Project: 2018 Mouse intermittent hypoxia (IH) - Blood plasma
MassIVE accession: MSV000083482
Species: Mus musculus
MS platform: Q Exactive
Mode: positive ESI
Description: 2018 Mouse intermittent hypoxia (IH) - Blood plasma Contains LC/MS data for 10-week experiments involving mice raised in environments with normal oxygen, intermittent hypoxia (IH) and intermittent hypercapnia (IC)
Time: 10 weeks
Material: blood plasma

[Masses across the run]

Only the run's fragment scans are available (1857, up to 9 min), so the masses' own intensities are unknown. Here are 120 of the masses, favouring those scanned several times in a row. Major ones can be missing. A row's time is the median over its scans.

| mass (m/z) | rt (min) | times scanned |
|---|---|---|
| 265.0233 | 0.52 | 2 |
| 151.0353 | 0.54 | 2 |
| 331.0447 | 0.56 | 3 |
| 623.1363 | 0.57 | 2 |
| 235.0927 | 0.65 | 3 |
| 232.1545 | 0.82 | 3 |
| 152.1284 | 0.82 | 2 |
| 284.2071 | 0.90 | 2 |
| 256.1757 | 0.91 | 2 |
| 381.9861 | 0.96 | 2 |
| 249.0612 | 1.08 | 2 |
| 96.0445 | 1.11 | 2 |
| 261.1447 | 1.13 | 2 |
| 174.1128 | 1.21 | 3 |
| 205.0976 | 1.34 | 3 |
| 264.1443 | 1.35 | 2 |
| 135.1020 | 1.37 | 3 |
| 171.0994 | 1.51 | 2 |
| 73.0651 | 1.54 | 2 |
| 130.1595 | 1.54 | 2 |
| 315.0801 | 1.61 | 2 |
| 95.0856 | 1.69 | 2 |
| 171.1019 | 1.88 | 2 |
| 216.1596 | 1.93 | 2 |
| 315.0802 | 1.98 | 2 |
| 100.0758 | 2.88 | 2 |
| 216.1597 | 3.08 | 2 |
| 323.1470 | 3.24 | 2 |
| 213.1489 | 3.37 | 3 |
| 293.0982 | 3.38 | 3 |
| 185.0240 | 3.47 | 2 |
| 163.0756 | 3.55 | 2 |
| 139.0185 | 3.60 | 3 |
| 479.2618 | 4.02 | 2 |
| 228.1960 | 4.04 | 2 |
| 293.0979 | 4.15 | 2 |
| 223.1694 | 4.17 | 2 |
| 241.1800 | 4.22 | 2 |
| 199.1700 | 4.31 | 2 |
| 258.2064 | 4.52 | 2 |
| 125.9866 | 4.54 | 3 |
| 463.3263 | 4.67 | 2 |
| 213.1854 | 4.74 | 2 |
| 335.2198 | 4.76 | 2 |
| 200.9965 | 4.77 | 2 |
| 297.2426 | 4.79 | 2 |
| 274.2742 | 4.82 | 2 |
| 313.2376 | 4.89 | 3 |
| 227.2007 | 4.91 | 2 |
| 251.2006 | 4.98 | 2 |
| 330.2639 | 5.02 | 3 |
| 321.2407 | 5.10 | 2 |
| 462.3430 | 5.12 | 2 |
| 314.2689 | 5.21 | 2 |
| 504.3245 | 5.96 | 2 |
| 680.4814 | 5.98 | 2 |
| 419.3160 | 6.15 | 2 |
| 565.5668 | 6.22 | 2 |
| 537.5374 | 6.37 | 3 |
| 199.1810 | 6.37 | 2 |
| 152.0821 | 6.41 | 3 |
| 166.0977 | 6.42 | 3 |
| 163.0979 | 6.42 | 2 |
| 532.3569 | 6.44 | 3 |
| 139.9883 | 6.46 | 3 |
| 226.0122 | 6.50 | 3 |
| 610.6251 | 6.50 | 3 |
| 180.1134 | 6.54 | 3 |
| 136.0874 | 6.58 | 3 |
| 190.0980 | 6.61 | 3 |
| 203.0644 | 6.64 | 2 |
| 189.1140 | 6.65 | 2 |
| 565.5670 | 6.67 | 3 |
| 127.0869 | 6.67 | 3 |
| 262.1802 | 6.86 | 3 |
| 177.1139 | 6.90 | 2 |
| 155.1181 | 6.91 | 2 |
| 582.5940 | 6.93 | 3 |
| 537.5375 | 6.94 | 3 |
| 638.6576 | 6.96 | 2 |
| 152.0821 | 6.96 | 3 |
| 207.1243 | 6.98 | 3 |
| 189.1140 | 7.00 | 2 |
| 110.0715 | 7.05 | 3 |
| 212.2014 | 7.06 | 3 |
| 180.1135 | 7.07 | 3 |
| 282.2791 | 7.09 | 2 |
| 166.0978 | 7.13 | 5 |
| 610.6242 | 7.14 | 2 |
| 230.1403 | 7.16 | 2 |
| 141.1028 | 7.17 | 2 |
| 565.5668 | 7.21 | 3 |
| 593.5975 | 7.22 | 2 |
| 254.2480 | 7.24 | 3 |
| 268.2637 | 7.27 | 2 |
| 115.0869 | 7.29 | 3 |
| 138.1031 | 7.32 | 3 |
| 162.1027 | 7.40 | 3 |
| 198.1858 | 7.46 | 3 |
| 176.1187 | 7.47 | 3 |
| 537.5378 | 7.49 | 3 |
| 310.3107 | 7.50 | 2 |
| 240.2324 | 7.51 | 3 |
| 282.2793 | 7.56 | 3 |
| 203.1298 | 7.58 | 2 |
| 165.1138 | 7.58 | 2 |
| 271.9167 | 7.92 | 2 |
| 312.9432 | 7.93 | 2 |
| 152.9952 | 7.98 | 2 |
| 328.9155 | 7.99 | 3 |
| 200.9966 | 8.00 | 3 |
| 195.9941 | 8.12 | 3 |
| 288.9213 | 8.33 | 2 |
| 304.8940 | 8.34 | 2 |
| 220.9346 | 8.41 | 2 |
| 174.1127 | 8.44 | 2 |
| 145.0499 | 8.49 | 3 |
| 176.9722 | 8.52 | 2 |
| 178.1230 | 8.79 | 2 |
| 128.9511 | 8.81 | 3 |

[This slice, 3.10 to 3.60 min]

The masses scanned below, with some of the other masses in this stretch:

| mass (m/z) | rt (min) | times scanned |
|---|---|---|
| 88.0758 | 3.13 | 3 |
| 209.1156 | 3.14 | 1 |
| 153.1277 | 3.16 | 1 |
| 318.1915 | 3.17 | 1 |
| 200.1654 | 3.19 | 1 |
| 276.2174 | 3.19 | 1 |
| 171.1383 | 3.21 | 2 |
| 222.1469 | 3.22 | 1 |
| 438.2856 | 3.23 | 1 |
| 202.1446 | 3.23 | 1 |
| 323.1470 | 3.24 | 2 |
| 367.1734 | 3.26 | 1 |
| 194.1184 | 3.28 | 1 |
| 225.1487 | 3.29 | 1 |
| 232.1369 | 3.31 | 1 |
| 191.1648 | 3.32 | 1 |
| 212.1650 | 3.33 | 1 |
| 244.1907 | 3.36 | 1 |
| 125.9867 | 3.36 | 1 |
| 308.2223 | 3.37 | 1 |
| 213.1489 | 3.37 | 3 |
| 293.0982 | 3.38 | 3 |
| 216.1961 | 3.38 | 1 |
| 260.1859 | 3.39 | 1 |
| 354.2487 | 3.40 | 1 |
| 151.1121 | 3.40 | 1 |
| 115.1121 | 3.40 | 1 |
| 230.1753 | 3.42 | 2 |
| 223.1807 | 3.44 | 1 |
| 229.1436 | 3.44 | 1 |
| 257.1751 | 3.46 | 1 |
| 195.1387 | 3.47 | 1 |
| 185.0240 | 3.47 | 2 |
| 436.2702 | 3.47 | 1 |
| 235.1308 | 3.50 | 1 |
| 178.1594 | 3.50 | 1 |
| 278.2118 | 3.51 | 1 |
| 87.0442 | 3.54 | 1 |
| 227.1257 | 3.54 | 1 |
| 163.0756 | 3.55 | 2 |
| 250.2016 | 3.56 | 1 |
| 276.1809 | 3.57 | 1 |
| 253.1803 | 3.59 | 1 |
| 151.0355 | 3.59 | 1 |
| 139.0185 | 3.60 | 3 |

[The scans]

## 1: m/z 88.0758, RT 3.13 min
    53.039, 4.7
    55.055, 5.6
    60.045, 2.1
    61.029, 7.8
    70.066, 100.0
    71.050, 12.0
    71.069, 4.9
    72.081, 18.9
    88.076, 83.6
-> Composition C4H10NO+; not identified further.
Peaks:
m/z 53.039 C4H5+ loss of H2O + NH3
m/z 70.066 C4H8N+ loss of H2O
m/z 71.050 C4H7O+ loss of NH3
m/z 88.076 C4H10NO+ precursor

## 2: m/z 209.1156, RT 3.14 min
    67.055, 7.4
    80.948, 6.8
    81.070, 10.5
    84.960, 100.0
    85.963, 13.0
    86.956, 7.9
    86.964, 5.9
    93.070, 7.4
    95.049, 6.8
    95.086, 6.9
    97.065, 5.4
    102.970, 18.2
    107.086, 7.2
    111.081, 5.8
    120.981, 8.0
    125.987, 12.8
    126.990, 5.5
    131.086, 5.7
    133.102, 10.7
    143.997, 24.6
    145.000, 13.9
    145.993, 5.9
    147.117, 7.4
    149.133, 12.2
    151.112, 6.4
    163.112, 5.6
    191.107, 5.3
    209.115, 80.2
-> Ion formula probably C10H18NaO3+. Some main peaks are unassigned, so the spectrum may be mixed.

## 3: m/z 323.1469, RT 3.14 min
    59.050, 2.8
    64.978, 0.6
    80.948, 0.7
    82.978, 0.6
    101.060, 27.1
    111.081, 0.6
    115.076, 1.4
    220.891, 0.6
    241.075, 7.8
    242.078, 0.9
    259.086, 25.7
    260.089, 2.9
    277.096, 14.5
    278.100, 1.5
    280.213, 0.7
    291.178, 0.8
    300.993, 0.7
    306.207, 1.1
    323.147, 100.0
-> Composition C15H24NaO6+; not identified further. Another ion of the same compound would help confirm this.

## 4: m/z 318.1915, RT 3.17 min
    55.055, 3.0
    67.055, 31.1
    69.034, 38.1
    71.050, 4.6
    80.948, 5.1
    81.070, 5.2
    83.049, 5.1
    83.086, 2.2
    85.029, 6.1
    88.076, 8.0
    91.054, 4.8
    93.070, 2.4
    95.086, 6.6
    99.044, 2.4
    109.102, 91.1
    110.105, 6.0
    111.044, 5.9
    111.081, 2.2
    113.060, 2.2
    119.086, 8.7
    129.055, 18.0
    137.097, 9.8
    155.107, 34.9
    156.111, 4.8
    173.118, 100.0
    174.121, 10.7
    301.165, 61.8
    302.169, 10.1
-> Composition C15H28NO6+; not identified further.
Peaks:
m/z 67.055 C5H7+
m/z 69.034 C4H5O+
m/z 71.050 C4H7O+
m/z 81.070 C6H9+
m/z 83.049 C5H7O+
m/z 85.029 C4H5O2+
m/z 91.054 C7H7+
m/z 95.086 C7H11+
m/z 109.102 C8H13+
m/z 111.044 C6H7O2+
m/z 119.086 C9H11+
m/z 129.055 C6H9O3+
m/z 137.097 C9H13O+
m/z 155.107 C9H15O2+
m/z 173.118 C9H17O3+
m/z 301.165 C15H25O6+ loss of NH3

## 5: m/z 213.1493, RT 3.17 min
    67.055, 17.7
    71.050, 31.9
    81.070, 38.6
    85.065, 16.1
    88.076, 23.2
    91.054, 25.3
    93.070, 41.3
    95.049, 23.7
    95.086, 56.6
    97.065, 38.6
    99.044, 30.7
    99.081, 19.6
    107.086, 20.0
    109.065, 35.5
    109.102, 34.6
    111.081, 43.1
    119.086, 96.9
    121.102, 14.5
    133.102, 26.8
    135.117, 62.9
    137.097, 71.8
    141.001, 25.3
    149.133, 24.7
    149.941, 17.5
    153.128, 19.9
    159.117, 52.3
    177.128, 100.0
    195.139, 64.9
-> Ion C12H21O3+, likely [M+H]+ of C12H20O3; structure open.
Peaks:
m/z 67.055 C5H7+
m/z 71.050 C4H7O+
m/z 81.070 C6H9+
m/z 85.065 C5H9O+
m/z 91.054 C7H7+
m/z 93.070 C7H9+
m/z 95.049 C6H7O+
m/z 95.086 C7H11+
m/z 97.065 C6H9O+
m/z 99.044 C5H7O2+
m/z 99.081 C6H11O+
m/z 107.086 C8H11+
m/z 109.065 C7H9O+
m/z 109.102 C8H13+
m/z 111.081 C7H11O+
m/z 119.086 C9H11+
m/z 121.102 C9H13+ loss of C3H8O3
m/z 133.102 C10H13+
m/z 135.117 C10H15+ loss of C2H6O3
m/z 137.097 C9H13O+ loss of C3H8O2
m/z 149.133 C11H17+ loss of CH2O2 + H2O
m/z 153.128 C10H17O+ loss of C2H4O2
m/z 159.117 C12H15+ loss of 3 H2O
m/z 177.128 C12H17O+ loss of 2 H2O
m/z 195.139 C12H19O2+ loss of H2O

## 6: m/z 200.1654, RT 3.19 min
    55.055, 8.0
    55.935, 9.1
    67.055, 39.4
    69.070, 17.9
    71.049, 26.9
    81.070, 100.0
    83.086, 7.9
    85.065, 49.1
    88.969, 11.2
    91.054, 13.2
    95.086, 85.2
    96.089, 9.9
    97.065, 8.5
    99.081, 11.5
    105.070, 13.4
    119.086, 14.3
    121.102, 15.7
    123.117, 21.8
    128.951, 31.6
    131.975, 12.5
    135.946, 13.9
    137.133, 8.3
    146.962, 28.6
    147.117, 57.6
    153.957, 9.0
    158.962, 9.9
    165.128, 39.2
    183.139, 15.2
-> Composition C11H22NO2+; not identified further.
Peaks:
m/z 55.055 C4H7+
m/z 67.055 C5H7+
m/z 69.070 C5H9+
m/z 71.049 C4H7O+
m/z 81.070 C6H9+
m/z 83.086 C6H11+
m/z 85.065 C5H9O+
m/z 91.054 C7H7+
m/z 95.086 C7H11+
m/z 97.065 C6H9O+
m/z 99.081 C6H11O+
m/z 105.070 C8H9+
m/z 119.086 C9H11+
m/z 121.102 C9H13+
m/z 123.117 C9H15+ loss of C2H7NO2
m/z 137.133 C10H17+ loss of CH5NO2
m/z 147.117 C11H15+ loss of 2 H2O + NH3
m/z 165.128 C11H17O+ loss of H2O + NH3
m/z 183.139 C11H19O2+ loss of NH3

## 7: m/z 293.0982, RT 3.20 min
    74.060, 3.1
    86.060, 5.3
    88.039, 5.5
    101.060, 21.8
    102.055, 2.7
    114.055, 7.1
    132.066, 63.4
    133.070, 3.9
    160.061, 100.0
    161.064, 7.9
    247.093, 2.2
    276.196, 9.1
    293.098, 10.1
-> Putatively EDTA (C10H16N2O8, [M+H]+): C(C(=O)O)N(CCN(CC(=O)O)CC(=O)O)CC(=O)O.
Peaks:
m/z 74.060 C3H8NO+
m/z 86.060 C4H8NO+
m/z 88.039 C3H6NO2+
m/z 102.055 C4H8NO2+
m/z 114.055 C5H8NO2+
m/z 132.066 C5H10NO3+
m/z 160.061 C6H10NO4+ (*CCN(CC(=O)O)CC(=O)O)
m/z 247.093 C9H15N2O6+ loss of CH2O2
m/z 293.098 C10H17N2O8+ precursor

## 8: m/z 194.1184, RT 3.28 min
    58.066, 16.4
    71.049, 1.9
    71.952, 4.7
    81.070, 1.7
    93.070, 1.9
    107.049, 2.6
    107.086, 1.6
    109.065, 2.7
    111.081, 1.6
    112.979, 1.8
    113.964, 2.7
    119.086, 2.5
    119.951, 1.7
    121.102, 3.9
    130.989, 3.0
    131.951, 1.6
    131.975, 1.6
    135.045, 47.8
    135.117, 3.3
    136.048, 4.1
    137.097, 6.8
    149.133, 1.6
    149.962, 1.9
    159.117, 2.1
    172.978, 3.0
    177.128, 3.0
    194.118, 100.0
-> Composition C11H16NO2+; not identified further.
Peaks:
m/z 58.066 C3H8N+
m/z 71.049 C4H7O+
m/z 93.070 C7H9+
m/z 107.049 C7H7O+ loss of C4H9NO
m/z 109.065 C7H9O+ loss of C4H7NO
m/z 119.086 C9H11+ loss of C2H5NO2
m/z 121.102 C9H13+ loss of C2H3NO2
m/z 135.045 C8H7O2+ loss of C3H9N
m/z 135.117 C10H15+ loss of CHNO2
m/z 137.097 C9H13O+ loss of C2H3NO
m/z 194.118 C11H16NO2+ precursor

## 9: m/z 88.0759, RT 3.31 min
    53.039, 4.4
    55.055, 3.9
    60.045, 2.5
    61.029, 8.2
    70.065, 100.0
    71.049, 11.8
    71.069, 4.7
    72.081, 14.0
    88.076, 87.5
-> Composition C4H10NO+; not identified further.
Peaks:
m/z 53.039 C4H5+ loss of H2O + NH3
m/z 70.065 C4H8N+ loss of H2O
m/z 71.049 C4H7O+ loss of NH3
m/z 88.076 C4H10NO+ precursor

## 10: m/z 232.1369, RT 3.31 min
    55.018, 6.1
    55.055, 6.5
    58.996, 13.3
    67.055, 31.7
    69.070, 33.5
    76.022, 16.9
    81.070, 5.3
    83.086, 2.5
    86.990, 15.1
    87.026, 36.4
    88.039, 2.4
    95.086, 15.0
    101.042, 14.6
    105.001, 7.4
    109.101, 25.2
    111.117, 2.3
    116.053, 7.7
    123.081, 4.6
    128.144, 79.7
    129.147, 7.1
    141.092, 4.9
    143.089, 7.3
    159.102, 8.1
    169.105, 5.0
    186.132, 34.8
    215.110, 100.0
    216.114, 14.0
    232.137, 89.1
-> Composition C11H22NO2S+; not identified further.
Peaks:
m/z 55.018 C3H3O+
m/z 55.055 C4H7+
m/z 58.996 C2H3S+
m/z 67.055 C5H7+
m/z 69.070 C5H9+
m/z 76.022 C2H6NS+
m/z 81.070 C6H9+
m/z 86.990 C3H3OS+
m/z 87.026 C4H7S+
m/z 95.086 C7H11+
m/z 101.042 C5H9S+
m/z 105.001 C3H5O2S+
m/z 109.101 C8H13+
m/z 116.053 C5H10NS+
m/z 123.081 C8H11O+
m/z 128.144 C8H18N+
m/z 141.092 C8H13O2+ loss of C3H9NS
m/z 143.089 C8H15S+ loss of C3H7NO2
m/z 169.105 C10H17S+ loss of CH5NO2
m/z 186.132 C10H20NS+ loss of CH2O2
m/z 215.110 C11H19O2S+ loss of NH3
m/z 232.137 C11H22NO2S+ precursor

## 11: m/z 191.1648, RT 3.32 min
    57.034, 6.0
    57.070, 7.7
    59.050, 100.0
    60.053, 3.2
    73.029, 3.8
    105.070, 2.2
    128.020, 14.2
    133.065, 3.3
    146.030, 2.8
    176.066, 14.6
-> Ion C10H23O3+, likely [M+H]+ of C10H22O3; structure open.
Ranked candidates for C10H22O3 [M+H]+:
1-(1-butoxypropan-2-yloxy)propan-2-ol, CCCCOCC(C)OCC(C)O: 0.21
3-(3-butoxypropoxy)propan-1-ol, CCCCOCCCOCCCO (in silico): 0.05
2-(2-butoxypropoxy)propan-1-ol, CCCCOC(C)COC(C)CO: 0.04
not listed: 0.70
Peaks:
m/z 57.034 C3H5O+
m/z 57.070 C4H9+
m/z 59.050 C3H7O+

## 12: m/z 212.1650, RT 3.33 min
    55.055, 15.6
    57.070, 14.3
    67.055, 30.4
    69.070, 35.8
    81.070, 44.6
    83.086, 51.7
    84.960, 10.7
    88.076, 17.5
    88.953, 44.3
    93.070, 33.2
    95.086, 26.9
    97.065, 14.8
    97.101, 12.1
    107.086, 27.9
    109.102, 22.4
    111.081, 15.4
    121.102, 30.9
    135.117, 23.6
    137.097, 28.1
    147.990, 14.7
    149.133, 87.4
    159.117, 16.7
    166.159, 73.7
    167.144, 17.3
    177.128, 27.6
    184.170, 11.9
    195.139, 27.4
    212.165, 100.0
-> Composition C12H22NO2+; not identified further.
Peaks:
m/z 55.055 C4H7+
m/z 57.070 C4H9+
m/z 67.055 C5H7+
m/z 69.070 C5H9+
m/z 81.070 C6H9+
m/z 83.086 C6H11+
m/z 88.076 C4H10NO+
m/z 93.070 C7H9+
m/z 95.086 C7H11+
m/z 97.065 C6H9O+
m/z 97.101 C7H13+
m/z 107.086 C8H11+
m/z 109.102 C8H13+
m/z 111.081 C7H11O+
m/z 121.102 C9H13+ loss of C3H9NO2
m/z 135.117 C10H15+ loss of C2H7NO2
m/z 137.097 C9H13O+ loss of C3H9NO
m/z 149.133 C11H17+ loss of CH5NO2
m/z 159.117 C12H15+ loss of 2 H2O + NH3
m/z 166.159 C11H20N+ loss of CH2O2
m/z 167.144 C11H19O+ loss of CH3NO
m/z 177.128 C12H17O+ loss of H2O + NH3
m/z 184.170 C11H22NO+ loss of CO
m/z 195.139 C12H19O2+ loss of NH3
m/z 212.165 C12H22NO2+ precursor

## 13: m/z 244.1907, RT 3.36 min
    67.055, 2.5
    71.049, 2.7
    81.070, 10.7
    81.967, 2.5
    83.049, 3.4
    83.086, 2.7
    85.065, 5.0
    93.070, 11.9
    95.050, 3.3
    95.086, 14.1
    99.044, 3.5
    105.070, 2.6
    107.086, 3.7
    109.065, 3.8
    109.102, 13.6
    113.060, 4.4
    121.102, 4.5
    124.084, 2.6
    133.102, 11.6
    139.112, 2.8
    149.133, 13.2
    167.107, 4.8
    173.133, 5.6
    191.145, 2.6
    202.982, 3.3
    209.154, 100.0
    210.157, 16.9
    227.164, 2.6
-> Composition C13H26NO3+; not identified further.
Peaks:
m/z 81.070 C6H9+
m/z 85.065 C5H9O+
m/z 93.070 C7H9+
m/z 95.086 C7H11+
m/z 109.102 C8H13+
m/z 113.060 C6H9O2+
m/z 121.102 C9H13+
m/z 133.102 C10H13+
m/z 149.133 C11H17+
m/z 167.107 C10H15O2+
m/z 173.133 C13H17+
m/z 209.154 C13H21O2+ loss of H2O + NH3

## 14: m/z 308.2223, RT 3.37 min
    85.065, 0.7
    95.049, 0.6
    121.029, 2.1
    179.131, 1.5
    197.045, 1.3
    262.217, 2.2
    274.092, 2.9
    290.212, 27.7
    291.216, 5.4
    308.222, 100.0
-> Ion C18H30NO3+, likely [M+H]+ of C18H29NO3; structure open.
Ranked candidates for C18H29NO3 [M+H]+:
1-hydroxy-12-(5-hydroxy-6-methylpyridin-2-yl)dodecan-6-one, Cc1nc(CCCCCCC(=O)CCCCCO)ccc1O: 0.06
12-(4-hydroxyanilino)dodecanoic acid, O=C(O)CCCCCCCCCCCNc1ccc(O)cc1: 0.04
O=C(O)CC1(CN2CC3(CCCCC3)CC2=O)CCCCC1: 0.03
not listed: 0.87
Peaks:
m/z 121.029 C7H5O2+
m/z 262.217 C17H28NO+ loss of CH2O2
m/z 290.212 C18H28NO2+ loss of H2O
m/z 308.222 C18H30NO3+ precursor

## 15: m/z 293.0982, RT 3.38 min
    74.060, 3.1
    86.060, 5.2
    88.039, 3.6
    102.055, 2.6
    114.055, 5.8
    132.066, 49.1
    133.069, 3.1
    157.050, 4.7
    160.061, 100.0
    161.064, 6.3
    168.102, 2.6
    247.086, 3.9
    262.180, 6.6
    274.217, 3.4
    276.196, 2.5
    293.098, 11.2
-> Neutral formula C10H16N2O8 ([M+H]+); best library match EDTA, SMILES O=C(O)CN(CCN(CC(=O)O)CC(=O)O)CC(=O)O.
Peaks:
m/z 74.060 C3H8NO+
m/z 86.060 C4H8NO+
m/z 88.039 C3H6NO2+
m/z 102.055 C4H8NO2+
m/z 114.055 C5H8NO2+
m/z 132.066 C5H10NO3+
m/z 160.061 C6H10NO4+ (*CCN(CC(=O)O)CC(=O)O)
m/z 293.098 C10H17N2O8+ precursor

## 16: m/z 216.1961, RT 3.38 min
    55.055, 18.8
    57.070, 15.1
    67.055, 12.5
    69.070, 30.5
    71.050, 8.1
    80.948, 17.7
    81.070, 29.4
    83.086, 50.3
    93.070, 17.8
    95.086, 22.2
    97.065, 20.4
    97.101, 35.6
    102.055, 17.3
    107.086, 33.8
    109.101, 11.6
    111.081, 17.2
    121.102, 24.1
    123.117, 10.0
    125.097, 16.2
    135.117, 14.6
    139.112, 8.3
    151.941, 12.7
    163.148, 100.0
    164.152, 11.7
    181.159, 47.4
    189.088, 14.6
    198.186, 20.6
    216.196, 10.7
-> Composition C12H26NO2+; not identified further.
Peaks:
m/z 55.055 C4H7+
m/z 57.070 C4H9+
m/z 67.055 C5H7+
m/z 69.070 C5H9+
m/z 71.050 C4H7O+
m/z 81.070 C6H9+
m/z 83.086 C6H11+
m/z 93.070 C7H9+
m/z 95.086 C7H11+
m/z 97.065 C6H9O+
m/z 97.101 C7H13+
m/z 102.055 C4H8NO2+
m/z 107.086 C8H11+
m/z 109.101 C8H13+
m/z 111.081 C7H11O+
m/z 121.102 C9H13+
m/z 123.117 C9H15+
m/z 135.117 C10H15+
m/z 139.112 C9H15O+
m/z 163.148 C12H19+ loss of 2 H2O + NH3
m/z 181.159 C12H21O+ loss of H2O + NH3
m/z 198.186 C12H24NO+ loss of H2O
m/z 216.196 C12H26NO2+ precursor

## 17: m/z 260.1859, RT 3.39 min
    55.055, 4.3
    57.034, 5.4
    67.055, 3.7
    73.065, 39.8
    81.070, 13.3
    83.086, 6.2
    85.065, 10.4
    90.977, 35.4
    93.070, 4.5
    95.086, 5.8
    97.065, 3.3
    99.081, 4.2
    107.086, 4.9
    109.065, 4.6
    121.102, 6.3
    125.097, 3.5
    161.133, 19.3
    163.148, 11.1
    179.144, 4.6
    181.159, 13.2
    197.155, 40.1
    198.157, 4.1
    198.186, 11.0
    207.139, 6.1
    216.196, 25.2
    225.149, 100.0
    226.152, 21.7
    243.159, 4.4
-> Composition C13H26NO4+; not identified further.
Peaks:
m/z 55.055 C4H7+
m/z 57.034 C3H5O+
m/z 73.065 C4H9O+
m/z 81.070 C6H9+
m/z 83.086 C6H11+
m/z 85.065 C5H9O+
m/z 93.070 C7H9+
m/z 95.086 C7H11+
m/z 99.081 C6H11O+
m/z 107.086 C8H11+
m/z 109.065 C7H9O+
m/z 121.102 C9H13+
m/z 161.133 C12H17+
m/z 163.148 C12H19+
m/z 179.144 C12H19O+
m/z 181.159 C12H21O+ loss of CH5NO3
m/z 197.155 C12H21O2+ loss of CH5NO2
m/z 198.186 C12H24NO+ loss of CH2O3
m/z 207.139 C13H19O2+ loss of 2 H2O + NH3
m/z 216.196 C12H26NO2+ loss of CO2
m/z 225.149 C13H21O3+ loss of H2O + NH3
m/z 243.159 C13H23O4+ loss of NH3

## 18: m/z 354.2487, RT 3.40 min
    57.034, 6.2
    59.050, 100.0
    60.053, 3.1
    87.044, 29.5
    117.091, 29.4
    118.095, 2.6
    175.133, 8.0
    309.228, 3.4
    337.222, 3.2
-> Ion C16H36NO7+, likely [M+NH4]+ of C16H32O7; structure open.
Ranked candidates for C16H32O7 [M+NH4]+:
CC(O)COC(C)COC(C)COC(C)COC(C)COC=O (in silico): 0.11
CC(COC(C)COC(C)COC(C)COC(C)CO)OC=O (in silico): 0.05
not listed: 0.84
Peaks:
m/z 57.034 C3H5O+
m/z 59.050 C3H7O+
m/z 87.044 C4H7O2+
m/z 117.091 C6H13O2+
m/z 175.133 C9H19O3+

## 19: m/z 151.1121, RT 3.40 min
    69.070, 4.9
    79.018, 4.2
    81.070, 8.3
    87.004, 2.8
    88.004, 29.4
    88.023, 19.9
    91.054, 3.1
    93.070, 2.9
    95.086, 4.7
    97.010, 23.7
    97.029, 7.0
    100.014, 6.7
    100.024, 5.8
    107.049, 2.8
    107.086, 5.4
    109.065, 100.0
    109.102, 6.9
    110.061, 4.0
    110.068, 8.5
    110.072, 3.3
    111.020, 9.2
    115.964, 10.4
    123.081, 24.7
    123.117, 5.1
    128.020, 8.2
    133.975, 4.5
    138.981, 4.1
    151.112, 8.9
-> Composition C10H15O+; not identified further.
Ranked candidates for C10H14O [M+H]+:
2-Methyl-5-(prop-1-en-2-yl)cyclohex-3-enone, C=C(C)C1C=CC(C)C(=O)C1: 0.10
not listed: 0.90
Peaks:
m/z 69.070 C5H9+ loss of C5H6O
m/z 79.018 C5H3O+ loss of C5H12
m/z 81.070 C6H9+ loss of C4H6O
m/z 95.086 C7H11+ loss of C3H4O
m/z 107.086 C8H11+ loss of C2H4O
m/z 109.065 C7H9O+ loss of C3H6
m/z 109.102 C8H13+ loss of C2H2O
m/z 123.081 C8H11O+ loss of C2H4
m/z 123.117 C9H15+ loss of CO
m/z 151.112 C10H15O+ precursor

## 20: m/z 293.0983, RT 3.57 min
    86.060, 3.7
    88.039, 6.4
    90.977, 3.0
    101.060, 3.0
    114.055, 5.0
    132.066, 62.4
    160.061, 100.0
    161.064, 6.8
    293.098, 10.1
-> Neutral formula C10H16N2O8 ([M+H]+); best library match EDTA, SMILES O=C(O)CN(CCN(CC(=O)O)CC(=O)O)CC(=O)O.
Peaks:
m/z 86.060 C4H8NO+
m/z 88.039 C3H6NO2+
m/z 114.055 C5H8NO2+
m/z 132.066 C5H10NO3+
m/z 160.061 C6H10NO4+ (*CCN(CC(=O)O)CC(=O)O)
m/z 293.098 C10H17N2O8+ precursor

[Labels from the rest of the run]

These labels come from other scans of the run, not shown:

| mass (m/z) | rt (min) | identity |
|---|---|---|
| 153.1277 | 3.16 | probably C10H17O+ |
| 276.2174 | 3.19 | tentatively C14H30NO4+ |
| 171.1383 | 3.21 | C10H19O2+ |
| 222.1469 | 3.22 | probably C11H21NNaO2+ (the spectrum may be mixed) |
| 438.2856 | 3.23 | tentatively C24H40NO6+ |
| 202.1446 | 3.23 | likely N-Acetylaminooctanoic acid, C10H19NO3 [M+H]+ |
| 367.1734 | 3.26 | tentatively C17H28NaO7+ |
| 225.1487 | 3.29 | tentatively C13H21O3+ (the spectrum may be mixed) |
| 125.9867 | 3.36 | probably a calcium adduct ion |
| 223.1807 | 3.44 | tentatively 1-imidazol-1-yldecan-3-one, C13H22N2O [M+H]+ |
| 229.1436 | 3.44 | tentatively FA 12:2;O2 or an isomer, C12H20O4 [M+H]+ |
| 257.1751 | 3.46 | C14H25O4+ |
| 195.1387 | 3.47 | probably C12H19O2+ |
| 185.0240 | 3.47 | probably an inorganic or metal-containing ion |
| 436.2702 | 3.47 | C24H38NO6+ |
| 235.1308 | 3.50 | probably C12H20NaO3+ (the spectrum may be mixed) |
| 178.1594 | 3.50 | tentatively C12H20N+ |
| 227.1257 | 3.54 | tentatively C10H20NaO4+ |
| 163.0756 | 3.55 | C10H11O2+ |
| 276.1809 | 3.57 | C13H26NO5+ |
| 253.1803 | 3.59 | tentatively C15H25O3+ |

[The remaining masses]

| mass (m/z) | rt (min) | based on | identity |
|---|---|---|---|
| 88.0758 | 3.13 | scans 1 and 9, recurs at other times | C4H10NO+ (perhaps background, or a peak's tail) |
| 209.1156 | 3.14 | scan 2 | tentatively C10H18NaO3+ (the spectrum may be mixed) |
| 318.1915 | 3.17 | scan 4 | C15H28NO6+ |
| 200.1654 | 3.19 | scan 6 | C11H22NO2+ |
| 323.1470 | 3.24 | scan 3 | probably C15H24NaO6+ |
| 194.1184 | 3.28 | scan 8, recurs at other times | C11H16NO2+ (perhaps background, or a peak's tail) |
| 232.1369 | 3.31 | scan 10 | C11H22NO2S+ |
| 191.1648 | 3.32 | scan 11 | probably C10H22O3 [M+H]+ |
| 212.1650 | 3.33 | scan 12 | C12H22NO2+ |
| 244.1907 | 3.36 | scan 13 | C13H26NO3+ |
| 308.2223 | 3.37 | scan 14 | probably C18H29NO3 [M+H]+ |
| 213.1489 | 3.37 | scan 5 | probably C12H20O3 [M+H]+ |
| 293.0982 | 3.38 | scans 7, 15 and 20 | putatively EDTA, C10H16N2O8 [M+H]+, usually a lab contaminant |
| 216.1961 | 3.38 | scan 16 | C12H26NO2+ |
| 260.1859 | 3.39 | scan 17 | C13H26NO4+ |
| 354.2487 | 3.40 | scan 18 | probably C16H32O7 [M+NH4]+ |
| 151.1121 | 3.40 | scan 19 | C10H15O+ |
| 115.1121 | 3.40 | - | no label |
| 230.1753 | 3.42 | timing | probably [M+NH4]+ of the molecule that gives 213.1489 (C12H20O3) |
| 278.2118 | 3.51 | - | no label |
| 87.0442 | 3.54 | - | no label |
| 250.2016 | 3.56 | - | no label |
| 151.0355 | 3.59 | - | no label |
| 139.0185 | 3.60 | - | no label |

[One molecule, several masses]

- At 3.37 min, 2 masses probably come from one molecule, C12H20O3: 213.1489 [M+H]+ and 230.1753 [M+NH4]+.